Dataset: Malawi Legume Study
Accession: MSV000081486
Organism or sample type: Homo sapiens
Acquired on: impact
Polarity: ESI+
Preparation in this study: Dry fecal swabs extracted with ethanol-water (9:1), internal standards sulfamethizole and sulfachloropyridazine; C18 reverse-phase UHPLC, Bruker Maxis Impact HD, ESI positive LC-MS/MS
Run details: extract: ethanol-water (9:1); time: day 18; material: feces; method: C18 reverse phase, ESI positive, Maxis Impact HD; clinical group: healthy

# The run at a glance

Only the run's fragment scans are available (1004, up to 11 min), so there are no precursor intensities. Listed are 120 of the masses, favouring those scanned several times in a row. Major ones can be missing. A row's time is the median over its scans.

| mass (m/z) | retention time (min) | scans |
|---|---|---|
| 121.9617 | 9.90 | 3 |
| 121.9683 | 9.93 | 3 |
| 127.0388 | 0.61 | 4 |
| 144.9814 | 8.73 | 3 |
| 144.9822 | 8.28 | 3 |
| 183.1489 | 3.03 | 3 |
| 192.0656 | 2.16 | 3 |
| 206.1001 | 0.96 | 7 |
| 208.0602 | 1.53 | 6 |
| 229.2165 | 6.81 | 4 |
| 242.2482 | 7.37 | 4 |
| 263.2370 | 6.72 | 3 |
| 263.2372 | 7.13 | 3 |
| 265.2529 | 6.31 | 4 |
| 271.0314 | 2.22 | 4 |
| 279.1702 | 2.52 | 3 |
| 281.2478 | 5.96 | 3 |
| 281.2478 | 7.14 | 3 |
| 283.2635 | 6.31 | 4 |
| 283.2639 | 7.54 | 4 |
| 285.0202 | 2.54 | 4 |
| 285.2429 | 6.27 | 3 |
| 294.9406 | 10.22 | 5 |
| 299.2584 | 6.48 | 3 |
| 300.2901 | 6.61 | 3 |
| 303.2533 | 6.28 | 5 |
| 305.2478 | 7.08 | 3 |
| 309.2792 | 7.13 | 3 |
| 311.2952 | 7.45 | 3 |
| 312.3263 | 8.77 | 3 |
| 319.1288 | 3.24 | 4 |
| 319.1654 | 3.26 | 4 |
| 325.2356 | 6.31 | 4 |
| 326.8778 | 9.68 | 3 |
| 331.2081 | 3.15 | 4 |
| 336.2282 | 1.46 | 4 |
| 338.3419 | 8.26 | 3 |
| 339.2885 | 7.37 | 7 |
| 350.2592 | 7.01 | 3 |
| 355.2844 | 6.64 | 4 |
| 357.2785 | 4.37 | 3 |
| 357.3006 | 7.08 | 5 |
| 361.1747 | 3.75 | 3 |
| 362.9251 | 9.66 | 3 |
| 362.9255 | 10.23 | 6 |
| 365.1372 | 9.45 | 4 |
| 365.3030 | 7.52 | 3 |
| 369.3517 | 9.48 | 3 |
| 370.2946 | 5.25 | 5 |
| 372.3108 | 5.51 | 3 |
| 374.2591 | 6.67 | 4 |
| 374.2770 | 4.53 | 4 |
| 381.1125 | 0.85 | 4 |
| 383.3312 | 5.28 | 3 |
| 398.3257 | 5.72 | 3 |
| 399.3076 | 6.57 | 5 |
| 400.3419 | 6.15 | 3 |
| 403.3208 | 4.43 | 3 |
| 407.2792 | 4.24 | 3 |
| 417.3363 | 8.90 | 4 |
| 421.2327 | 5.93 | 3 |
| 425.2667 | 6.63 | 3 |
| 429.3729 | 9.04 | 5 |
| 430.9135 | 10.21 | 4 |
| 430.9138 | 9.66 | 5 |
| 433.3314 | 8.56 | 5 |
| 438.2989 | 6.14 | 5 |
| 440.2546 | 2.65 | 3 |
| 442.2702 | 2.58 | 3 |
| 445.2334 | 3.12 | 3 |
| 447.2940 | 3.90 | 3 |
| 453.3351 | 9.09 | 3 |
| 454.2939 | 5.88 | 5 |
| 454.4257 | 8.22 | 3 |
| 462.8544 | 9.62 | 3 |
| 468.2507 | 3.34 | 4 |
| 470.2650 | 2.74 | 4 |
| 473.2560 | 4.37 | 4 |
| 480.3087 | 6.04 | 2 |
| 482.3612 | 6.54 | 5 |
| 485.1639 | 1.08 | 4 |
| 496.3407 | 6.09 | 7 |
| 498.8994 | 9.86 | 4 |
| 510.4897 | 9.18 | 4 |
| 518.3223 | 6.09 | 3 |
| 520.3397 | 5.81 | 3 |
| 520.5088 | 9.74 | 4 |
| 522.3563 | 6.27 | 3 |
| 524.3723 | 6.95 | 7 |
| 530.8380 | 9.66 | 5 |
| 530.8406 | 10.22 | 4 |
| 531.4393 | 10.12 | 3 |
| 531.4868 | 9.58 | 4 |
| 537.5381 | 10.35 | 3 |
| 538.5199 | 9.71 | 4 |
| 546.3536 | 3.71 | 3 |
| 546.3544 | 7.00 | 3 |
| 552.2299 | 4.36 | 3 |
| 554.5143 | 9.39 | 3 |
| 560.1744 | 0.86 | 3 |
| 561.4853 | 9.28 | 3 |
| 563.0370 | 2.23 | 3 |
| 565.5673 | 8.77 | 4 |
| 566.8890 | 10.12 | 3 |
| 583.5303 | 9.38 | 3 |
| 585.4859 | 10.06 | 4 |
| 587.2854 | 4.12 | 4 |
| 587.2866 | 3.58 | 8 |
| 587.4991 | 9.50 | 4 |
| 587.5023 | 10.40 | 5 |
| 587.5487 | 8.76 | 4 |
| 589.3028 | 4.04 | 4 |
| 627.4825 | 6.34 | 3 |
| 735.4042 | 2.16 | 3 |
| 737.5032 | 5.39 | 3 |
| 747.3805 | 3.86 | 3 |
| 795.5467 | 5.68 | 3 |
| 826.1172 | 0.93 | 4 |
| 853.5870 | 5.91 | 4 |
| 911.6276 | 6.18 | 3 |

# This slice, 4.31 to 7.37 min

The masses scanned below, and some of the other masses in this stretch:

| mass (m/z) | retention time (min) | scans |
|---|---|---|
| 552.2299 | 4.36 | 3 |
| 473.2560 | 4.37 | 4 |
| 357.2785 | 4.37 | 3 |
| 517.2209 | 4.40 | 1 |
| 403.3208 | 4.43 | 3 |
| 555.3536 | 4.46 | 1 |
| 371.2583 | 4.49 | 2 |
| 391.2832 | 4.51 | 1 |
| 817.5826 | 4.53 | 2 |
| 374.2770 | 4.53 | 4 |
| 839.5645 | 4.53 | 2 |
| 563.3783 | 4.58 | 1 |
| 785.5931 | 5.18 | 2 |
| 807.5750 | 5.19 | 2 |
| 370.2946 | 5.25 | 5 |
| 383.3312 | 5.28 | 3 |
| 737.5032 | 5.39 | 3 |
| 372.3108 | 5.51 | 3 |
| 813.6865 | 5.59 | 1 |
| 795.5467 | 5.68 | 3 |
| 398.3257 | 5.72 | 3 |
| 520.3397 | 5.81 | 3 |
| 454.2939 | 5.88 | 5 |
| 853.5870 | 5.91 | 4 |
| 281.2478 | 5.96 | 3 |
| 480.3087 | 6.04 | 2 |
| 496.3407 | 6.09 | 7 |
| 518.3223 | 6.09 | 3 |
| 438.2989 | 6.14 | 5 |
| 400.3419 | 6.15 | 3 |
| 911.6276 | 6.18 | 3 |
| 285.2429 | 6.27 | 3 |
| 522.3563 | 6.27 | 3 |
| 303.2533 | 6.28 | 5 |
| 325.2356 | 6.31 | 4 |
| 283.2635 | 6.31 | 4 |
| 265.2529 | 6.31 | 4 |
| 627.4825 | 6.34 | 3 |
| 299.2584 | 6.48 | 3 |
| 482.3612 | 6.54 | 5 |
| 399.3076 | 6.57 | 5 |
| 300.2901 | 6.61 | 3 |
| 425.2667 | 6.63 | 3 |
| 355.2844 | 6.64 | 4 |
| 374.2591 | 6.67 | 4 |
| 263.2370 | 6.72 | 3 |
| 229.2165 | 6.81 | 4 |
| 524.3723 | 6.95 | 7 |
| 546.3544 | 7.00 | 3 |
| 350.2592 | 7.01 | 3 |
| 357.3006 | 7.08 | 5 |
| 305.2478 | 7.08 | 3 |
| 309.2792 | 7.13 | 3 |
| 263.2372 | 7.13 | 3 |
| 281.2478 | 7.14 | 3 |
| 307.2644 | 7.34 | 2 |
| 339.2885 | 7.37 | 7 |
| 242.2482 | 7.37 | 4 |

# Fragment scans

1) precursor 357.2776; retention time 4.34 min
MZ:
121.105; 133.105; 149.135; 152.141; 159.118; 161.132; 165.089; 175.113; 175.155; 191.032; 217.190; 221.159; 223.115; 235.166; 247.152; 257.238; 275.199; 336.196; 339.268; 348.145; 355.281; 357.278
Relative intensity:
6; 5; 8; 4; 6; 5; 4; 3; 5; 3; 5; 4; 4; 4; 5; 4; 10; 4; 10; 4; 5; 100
Ion formula C24H37O2+; adduct and structure open. A better scan would help confirm this.

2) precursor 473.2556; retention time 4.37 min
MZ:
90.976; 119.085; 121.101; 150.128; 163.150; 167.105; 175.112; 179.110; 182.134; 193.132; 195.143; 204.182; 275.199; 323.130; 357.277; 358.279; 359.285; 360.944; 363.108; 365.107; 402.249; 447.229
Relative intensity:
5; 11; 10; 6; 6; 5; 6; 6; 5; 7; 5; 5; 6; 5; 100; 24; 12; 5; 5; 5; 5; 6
Ion C24H41O7S+, likely [M+H]+ of C24H40O7S; structure open. Much of the strong signal is not assigned to this ion.

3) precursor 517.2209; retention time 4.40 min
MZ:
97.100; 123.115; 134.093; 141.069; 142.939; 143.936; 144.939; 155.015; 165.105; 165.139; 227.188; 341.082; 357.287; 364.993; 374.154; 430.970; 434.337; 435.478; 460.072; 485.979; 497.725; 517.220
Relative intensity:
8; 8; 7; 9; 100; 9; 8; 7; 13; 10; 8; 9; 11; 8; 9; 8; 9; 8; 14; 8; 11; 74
Appears at about the same time as scan 2, and together they fit one molecule, C24H40O7S, as [M+H]+ there and [M+2Na-H]+ here. Going by this scan only: Low-mass fragments fit 165.139 C10H17N2+, 141.069 C11H9+. No confident formula. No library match.

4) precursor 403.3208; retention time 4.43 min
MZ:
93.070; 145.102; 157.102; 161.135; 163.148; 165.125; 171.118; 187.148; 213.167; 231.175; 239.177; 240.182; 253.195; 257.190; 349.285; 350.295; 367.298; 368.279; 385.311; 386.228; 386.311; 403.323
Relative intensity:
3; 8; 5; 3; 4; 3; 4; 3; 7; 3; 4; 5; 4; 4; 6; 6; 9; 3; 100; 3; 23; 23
Ion formula C26H43O3+; adduct and structure open. A better scan would help confirm this. Estimated probability 0.95.
Peak formulas, by exact mass: 403.323 = C26H43O3+ (precursor); 385.311 = C26H41O2+ (H2O lost); 171.118 = C13H15+; 157.102 = C12H13+; 145.102 = C11H13+

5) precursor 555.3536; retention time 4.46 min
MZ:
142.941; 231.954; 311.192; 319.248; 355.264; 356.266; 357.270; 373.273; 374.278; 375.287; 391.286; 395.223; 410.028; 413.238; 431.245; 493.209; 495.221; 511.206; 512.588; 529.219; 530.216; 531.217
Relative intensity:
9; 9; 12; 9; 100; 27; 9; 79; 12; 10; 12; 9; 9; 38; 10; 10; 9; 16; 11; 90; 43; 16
Tentative composition C30H51O9+. Much of the strong signal is not assigned to this ion.

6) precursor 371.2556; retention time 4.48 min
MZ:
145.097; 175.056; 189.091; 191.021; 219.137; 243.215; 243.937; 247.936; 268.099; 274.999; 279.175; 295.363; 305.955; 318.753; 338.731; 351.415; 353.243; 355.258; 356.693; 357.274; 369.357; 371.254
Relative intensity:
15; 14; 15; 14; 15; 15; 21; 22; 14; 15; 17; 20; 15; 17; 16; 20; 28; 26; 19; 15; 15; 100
Tentative composition C22H36NaO3+. A better scan would help confirm this. Much of the strong signal is not assigned to this ion.

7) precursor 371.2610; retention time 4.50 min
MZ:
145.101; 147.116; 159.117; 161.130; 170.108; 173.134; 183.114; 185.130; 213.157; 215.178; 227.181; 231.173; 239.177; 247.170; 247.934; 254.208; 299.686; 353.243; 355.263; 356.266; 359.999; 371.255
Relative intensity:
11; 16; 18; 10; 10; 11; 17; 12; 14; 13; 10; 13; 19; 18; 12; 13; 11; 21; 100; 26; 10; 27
Low-mass fragments fit 159.117 C12H15+, 145.101 C11H13+. No confident formula. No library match.

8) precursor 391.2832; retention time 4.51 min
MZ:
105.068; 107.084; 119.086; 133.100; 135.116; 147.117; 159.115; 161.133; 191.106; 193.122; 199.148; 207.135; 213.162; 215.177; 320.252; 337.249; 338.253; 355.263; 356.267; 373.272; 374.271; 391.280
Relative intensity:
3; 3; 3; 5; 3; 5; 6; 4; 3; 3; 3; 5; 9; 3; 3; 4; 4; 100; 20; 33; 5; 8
Ion formula C24H39O4+; adduct and structure open. A better scan would help confirm this. Estimated probability 0.98.
Peak formulas, by exact mass: 391.280 = C24H39O4+ (precursor); 355.263 = C24H35O2+ (2 H2O lost); 161.133 = C12H17+; 147.117 = C11H15+

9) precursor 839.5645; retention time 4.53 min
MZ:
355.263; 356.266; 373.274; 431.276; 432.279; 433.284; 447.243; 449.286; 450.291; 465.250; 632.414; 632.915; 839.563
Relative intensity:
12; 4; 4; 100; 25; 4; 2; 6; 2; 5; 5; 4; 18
Ion formula C48H80NaO10+; adduct and structure open. Estimated probability 1.00.
Peak formulas, by exact mass: 839.563 = C48H80NaO10+ (precursor); 465.250 = C25H37O8+; 431.276 = C24H40NaO5+; 373.274 = C24H37O3+; 355.263 = C24H35O2+

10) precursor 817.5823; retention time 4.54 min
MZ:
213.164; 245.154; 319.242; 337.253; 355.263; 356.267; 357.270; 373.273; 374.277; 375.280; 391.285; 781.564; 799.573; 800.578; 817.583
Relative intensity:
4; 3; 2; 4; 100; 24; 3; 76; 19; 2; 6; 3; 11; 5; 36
Ion formula C48H81O10+; adduct and structure open. Estimated probability 1.00.
Peak formulas, by exact mass: 817.583 = C48H81O10+ (precursor); 799.573 = C48H79O9+ (H2O lost); 391.285 = C24H39O4+; 373.273 = C24H37O3+; 355.263 = C24H35O2+

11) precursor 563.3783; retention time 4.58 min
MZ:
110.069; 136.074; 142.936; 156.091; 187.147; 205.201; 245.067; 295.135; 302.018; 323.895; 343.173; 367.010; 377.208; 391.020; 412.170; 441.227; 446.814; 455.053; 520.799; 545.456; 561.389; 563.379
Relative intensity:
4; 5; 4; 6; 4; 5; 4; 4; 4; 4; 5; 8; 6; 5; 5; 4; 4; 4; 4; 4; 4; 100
Tentative composition C27H56NaO10+. This ion alone may not settle the call.

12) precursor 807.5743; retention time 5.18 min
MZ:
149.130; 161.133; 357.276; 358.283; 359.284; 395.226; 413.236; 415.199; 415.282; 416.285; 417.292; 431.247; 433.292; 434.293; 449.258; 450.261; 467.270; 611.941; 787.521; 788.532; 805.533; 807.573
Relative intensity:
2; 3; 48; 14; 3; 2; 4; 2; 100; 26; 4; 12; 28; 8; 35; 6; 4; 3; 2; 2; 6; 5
Ion formula C48H80NaO8+; adduct and structure open. Estimated probability 1.00. Class: Steroids and steroid derivatives.
Peak formulas, by exact mass: 807.573 = C48H80NaO8+ (precursor); 433.292 = C24H42NaO5+; 415.282 = C24H40NaO4+; 357.276 = C22H38NaO2+

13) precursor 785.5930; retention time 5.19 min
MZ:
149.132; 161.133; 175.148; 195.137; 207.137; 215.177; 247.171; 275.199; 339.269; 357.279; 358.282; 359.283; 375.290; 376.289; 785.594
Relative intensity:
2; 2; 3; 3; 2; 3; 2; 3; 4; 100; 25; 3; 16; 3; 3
Ion formula C48H81O8+; adduct and structure open. Estimated probability 1.00.
Peak formulas, by exact mass: 785.594 = C48H81O8+ (precursor); 375.290 = C24H39O3+; 357.279 = C24H37O2+; 339.269 = C24H35O+

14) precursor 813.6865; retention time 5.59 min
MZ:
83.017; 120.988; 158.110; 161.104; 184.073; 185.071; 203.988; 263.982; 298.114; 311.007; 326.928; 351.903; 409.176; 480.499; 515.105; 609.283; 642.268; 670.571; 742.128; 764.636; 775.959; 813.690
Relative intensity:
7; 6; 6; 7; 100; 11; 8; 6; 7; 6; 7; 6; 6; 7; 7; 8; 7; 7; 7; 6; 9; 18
Level 3: SM 42:2;O2 | C47H93N2O6P | [M+H]+.
Peak formulas, by exact mass: 813.690 = C47H94N2O6P+ (precursor); 185.071 = C11H9N2O+; 184.073 = C5H15NO4P+

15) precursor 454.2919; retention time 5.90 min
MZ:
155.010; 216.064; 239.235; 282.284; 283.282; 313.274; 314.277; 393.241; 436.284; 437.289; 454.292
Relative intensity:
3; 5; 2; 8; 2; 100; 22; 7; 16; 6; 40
lysophosphatidylethanolamine; LPE 16:0; C21H44NO7P; [M+H]+.
Peak formulas, by exact mass: 454.292 = C21H45NO7P+ (precursor); 436.284 = C21H43NO6P+ (H2O lost); 393.241 = C19H38O6P+ (C2H7NO lost); 313.274 = C19H37O3+; 216.064 = C5H15NO6P+

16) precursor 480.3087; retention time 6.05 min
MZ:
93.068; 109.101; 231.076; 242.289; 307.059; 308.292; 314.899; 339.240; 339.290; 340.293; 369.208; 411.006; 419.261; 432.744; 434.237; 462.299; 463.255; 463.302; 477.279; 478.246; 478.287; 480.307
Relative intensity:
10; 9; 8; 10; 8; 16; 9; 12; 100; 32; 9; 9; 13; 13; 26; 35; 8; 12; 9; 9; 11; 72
Level 3: LPE 18:1 | C23H46NO7P | [M+H]+.
Peak formulas, by exact mass: 480.307 = C23H47NO7P+ (precursor); 462.299 = C23H45NO6P+ (H2O lost); 339.290 = C21H39O3+; 339.240 = C19H33NO4+•; 109.101 = C8H13+

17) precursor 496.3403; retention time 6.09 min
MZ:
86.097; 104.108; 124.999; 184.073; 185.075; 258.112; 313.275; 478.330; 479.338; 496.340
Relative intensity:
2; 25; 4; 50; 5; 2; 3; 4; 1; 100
[M+H]+ of LPC 16:0, C24H50NO7P (rule-based lipid annotation).
Peak formulas, by exact mass: 496.340 = C24H51NO7P+ (precursor); 478.330 = C24H49NO6P+ (H2O lost); 313.275 = C19H37O3+; 184.073 = C5H15NO4P+; 104.108 = C5H14NO+; 86.097 = C5H12N+

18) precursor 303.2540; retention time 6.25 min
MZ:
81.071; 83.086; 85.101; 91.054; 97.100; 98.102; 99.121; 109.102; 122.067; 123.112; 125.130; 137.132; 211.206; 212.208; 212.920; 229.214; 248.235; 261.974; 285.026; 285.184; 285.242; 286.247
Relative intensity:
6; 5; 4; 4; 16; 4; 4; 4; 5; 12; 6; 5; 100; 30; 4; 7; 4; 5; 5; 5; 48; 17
A weak lead: MG 14:0, C17H34O4, [M+H]+. A better scan would help confirm this. Estimated probability 0.54.
Peak formulas, by exact mass: 285.242 = C17H33O3+ (H2O lost); 211.206 = C14H27O+ (C3H8O3 lost); 137.132 = C10H17+; 109.102 = C8H13+; 91.054 = C7H7+; 85.101 = C6H13+; 83.086 = C6H11+; 81.071 = C6H9+

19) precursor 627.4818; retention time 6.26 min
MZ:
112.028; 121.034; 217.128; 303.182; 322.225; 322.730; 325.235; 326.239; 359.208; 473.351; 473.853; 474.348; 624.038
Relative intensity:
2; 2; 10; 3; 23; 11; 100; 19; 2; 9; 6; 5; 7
Elutes with scan 18, and together they fit one molecule, C17H34O4, as [M+H]+ there and [2M+Na]+ here. So this ion is probably C34H68NaO8+.
Peak formulas, by exact mass: 325.235 = C17H34NaO4+

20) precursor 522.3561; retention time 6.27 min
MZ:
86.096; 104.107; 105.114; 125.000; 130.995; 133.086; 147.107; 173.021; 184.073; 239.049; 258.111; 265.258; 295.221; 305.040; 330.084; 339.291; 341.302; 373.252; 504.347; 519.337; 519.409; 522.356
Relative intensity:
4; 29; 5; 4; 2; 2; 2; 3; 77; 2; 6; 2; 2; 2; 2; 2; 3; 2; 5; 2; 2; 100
LPC 18:1, C26H52NO7P, [M+H]+; lysophosphatidylcholine by its class-specific fragments.
Peak formulas, by exact mass: 522.356 = C26H53NO7P+ (precursor); 504.347 = C26H51NO6P+ (H2O lost); 258.111 = C8H21NO6P+; 184.073 = C5H15NO4P+; 125.000 = C2H6O4P+; 104.107 = C5H14NO+; 86.096 = C5H12N+

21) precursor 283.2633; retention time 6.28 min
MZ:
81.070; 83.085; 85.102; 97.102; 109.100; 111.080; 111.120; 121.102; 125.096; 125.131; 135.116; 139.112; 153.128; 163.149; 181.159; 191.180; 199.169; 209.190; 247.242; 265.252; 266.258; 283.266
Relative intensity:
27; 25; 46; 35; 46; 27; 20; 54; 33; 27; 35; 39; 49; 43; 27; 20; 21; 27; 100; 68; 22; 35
Ion formula C18H35O2+; adduct and structure open. Estimated probability 1.00.
Peak formulas, by exact mass: 283.266 = C18H35O2+ (precursor); 265.252 = C18H33O+ (H2O lost); 247.242 = C18H31+ (2 H2O lost); 209.190 = C14H25O+ (C4H10O lost); 199.169 = C12H23O2+ (C6H12 lost); 181.159 = C12H21O+; 153.128 = C10H17O+; 139.112 = C9H15O+; 135.116 = C10H15+; 125.096 = C8H13O+; 121.102 = C9H13+; 111.080 = C7H11O+; 109.100 = C8H13+; 97.102 = C7H13+; 85.102 = C6H13+; 83.085 = C6H11+; 81.070 = C6H9+

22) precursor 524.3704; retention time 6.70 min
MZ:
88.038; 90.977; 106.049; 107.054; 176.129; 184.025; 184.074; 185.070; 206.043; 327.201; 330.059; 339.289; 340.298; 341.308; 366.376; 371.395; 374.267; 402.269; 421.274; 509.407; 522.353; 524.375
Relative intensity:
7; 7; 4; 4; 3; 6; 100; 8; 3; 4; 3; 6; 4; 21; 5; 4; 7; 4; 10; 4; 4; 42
Ion formula C26H55NO7P+; adduct and structure open. Estimated probability 1.00.
Peak formulas, by exact mass: 524.375 = C26H55NO7P+ (precursor); 341.308 = C24H39N+•; 339.289 = C21H39O3+; 184.074 = C5H15NO4P+

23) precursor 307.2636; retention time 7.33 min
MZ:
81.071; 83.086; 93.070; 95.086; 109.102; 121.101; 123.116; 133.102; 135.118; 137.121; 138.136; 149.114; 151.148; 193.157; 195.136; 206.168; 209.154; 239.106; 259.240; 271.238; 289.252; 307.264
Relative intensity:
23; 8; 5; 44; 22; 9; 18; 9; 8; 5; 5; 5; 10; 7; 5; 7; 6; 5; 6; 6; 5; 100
Ion formula C20H35O2+; adduct and structure open. Estimated probability 1.00.
Peak formulas, by exact mass: 307.264 = C20H35O2+ (precursor); 289.252 = C20H33O+ (H2O lost); 209.154 = C13H21O2+ (C7H14 lost); 151.148 = C11H19+; 135.118 = C10H15+; 133.102 = C10H13+; 123.116 = C9H15+; 121.101 = C9H13+; 109.102 = C8H13+; 95.086 = C7H11+; 93.070 = C7H9+; 83.086 = C6H11+

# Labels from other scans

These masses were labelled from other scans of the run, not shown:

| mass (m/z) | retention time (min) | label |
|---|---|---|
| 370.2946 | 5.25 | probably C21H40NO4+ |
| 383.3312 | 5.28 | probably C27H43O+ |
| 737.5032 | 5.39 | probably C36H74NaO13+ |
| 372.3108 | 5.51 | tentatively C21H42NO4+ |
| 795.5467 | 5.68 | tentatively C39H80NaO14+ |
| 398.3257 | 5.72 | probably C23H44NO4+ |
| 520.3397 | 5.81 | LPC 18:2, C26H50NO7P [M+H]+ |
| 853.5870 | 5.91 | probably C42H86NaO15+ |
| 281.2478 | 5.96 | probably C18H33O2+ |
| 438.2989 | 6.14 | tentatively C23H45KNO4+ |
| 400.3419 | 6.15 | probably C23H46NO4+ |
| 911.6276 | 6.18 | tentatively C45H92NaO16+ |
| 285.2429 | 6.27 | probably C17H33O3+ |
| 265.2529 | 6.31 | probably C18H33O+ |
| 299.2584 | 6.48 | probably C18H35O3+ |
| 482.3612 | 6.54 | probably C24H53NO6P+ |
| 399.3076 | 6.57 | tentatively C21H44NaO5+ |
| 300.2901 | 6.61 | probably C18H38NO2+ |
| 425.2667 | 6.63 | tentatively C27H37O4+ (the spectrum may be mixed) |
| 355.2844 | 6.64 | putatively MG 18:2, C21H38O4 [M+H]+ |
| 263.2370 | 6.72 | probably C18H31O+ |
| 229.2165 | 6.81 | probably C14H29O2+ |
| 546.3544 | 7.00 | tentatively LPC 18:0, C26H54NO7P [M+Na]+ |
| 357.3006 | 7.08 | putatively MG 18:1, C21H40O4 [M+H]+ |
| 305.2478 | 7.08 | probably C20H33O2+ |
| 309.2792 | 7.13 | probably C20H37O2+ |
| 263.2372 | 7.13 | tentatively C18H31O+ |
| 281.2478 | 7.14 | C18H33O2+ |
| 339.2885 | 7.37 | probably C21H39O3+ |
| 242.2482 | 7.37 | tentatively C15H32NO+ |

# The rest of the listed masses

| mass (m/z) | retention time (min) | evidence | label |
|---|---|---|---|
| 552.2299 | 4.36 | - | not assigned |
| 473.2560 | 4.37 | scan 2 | probably C24H40O7S [M+H]+ (the spectrum may be mixed) |
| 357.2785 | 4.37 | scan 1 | probably C24H37O2+ |
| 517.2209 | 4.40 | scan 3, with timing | probably [M+2Na-H]+ of the molecule that gives 473.2560 (C24H40O7S) |
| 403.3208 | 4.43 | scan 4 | probably C26H43O3+ |
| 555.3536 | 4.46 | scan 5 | tentatively C30H51O9+ (the spectrum may be mixed) |
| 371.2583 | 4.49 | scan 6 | tentatively C22H36NaO3+ (the spectrum may be mixed) |
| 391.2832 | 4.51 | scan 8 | probably C24H39O4+ |
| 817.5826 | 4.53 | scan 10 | C48H81O10+ |
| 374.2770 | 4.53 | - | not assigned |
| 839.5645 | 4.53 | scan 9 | C48H80NaO10+ |
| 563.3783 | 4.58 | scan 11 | tentatively C27H56NaO10+ |
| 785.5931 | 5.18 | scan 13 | C48H81O8+ |
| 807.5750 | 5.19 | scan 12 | C48H80NaO8+ |
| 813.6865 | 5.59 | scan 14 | SM 42:2;O2, C47H93N2O6P [M+H]+ |
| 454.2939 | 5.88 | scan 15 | LPE 16:0, C21H44NO7P [M+H]+ |
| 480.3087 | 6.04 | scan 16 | LPE 18:1, C23H46NO7P [M+H]+ |
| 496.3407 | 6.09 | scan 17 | LPC 16:0, C24H50NO7P [M+H]+ |
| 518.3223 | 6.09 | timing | probably [M+Na]+ of the molecule that gives 496.3407 (LPC 16:0) |
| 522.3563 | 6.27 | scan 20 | LPC 18:1, C26H52NO7P [M+H]+ |
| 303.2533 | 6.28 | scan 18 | tentatively MG 14:0, C17H34O4 [M+H]+ |
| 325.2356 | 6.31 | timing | probably [M+Na]+ of the molecule that gives 303.2533 (tentatively MG 14:0) |
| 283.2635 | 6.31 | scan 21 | C18H35O2+ |
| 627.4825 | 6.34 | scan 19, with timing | probably [2M+Na]+ of the molecule that gives 303.2533 (tentatively MG 14:0) |
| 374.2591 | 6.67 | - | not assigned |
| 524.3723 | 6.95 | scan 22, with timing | probably [M+H]+ of the molecule that gives 546.3544 (tentatively LPC 18:0) |
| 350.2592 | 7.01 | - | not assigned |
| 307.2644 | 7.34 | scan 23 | C20H35O2+ |

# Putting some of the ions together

- At 4.37 min, 2 masses probably come from one molecule, C24H40O7S: 473.2560 [M+H]+ and 517.2209 [M+2Na-H]+.
- At 6.09 min, 2 masses probably come from one molecule, LPC 16:0 (C24H50NO7P): 496.3407 [M+H]+ and 518.3223 [M+Na]+.
- At 6.28 min, 3 masses probably come from one molecule, tentatively MG 14:0 (C17H34O4): 303.2533 [M+H]+, 325.2356 [M+Na]+ and 627.4825 [2M+Na]+.
- At 7.00 min, 2 masses probably come from one molecule, tentatively LPC 18:0 (C26H54NO7P): 546.3544 [M+Na]+ and 524.3723 [M+H]+.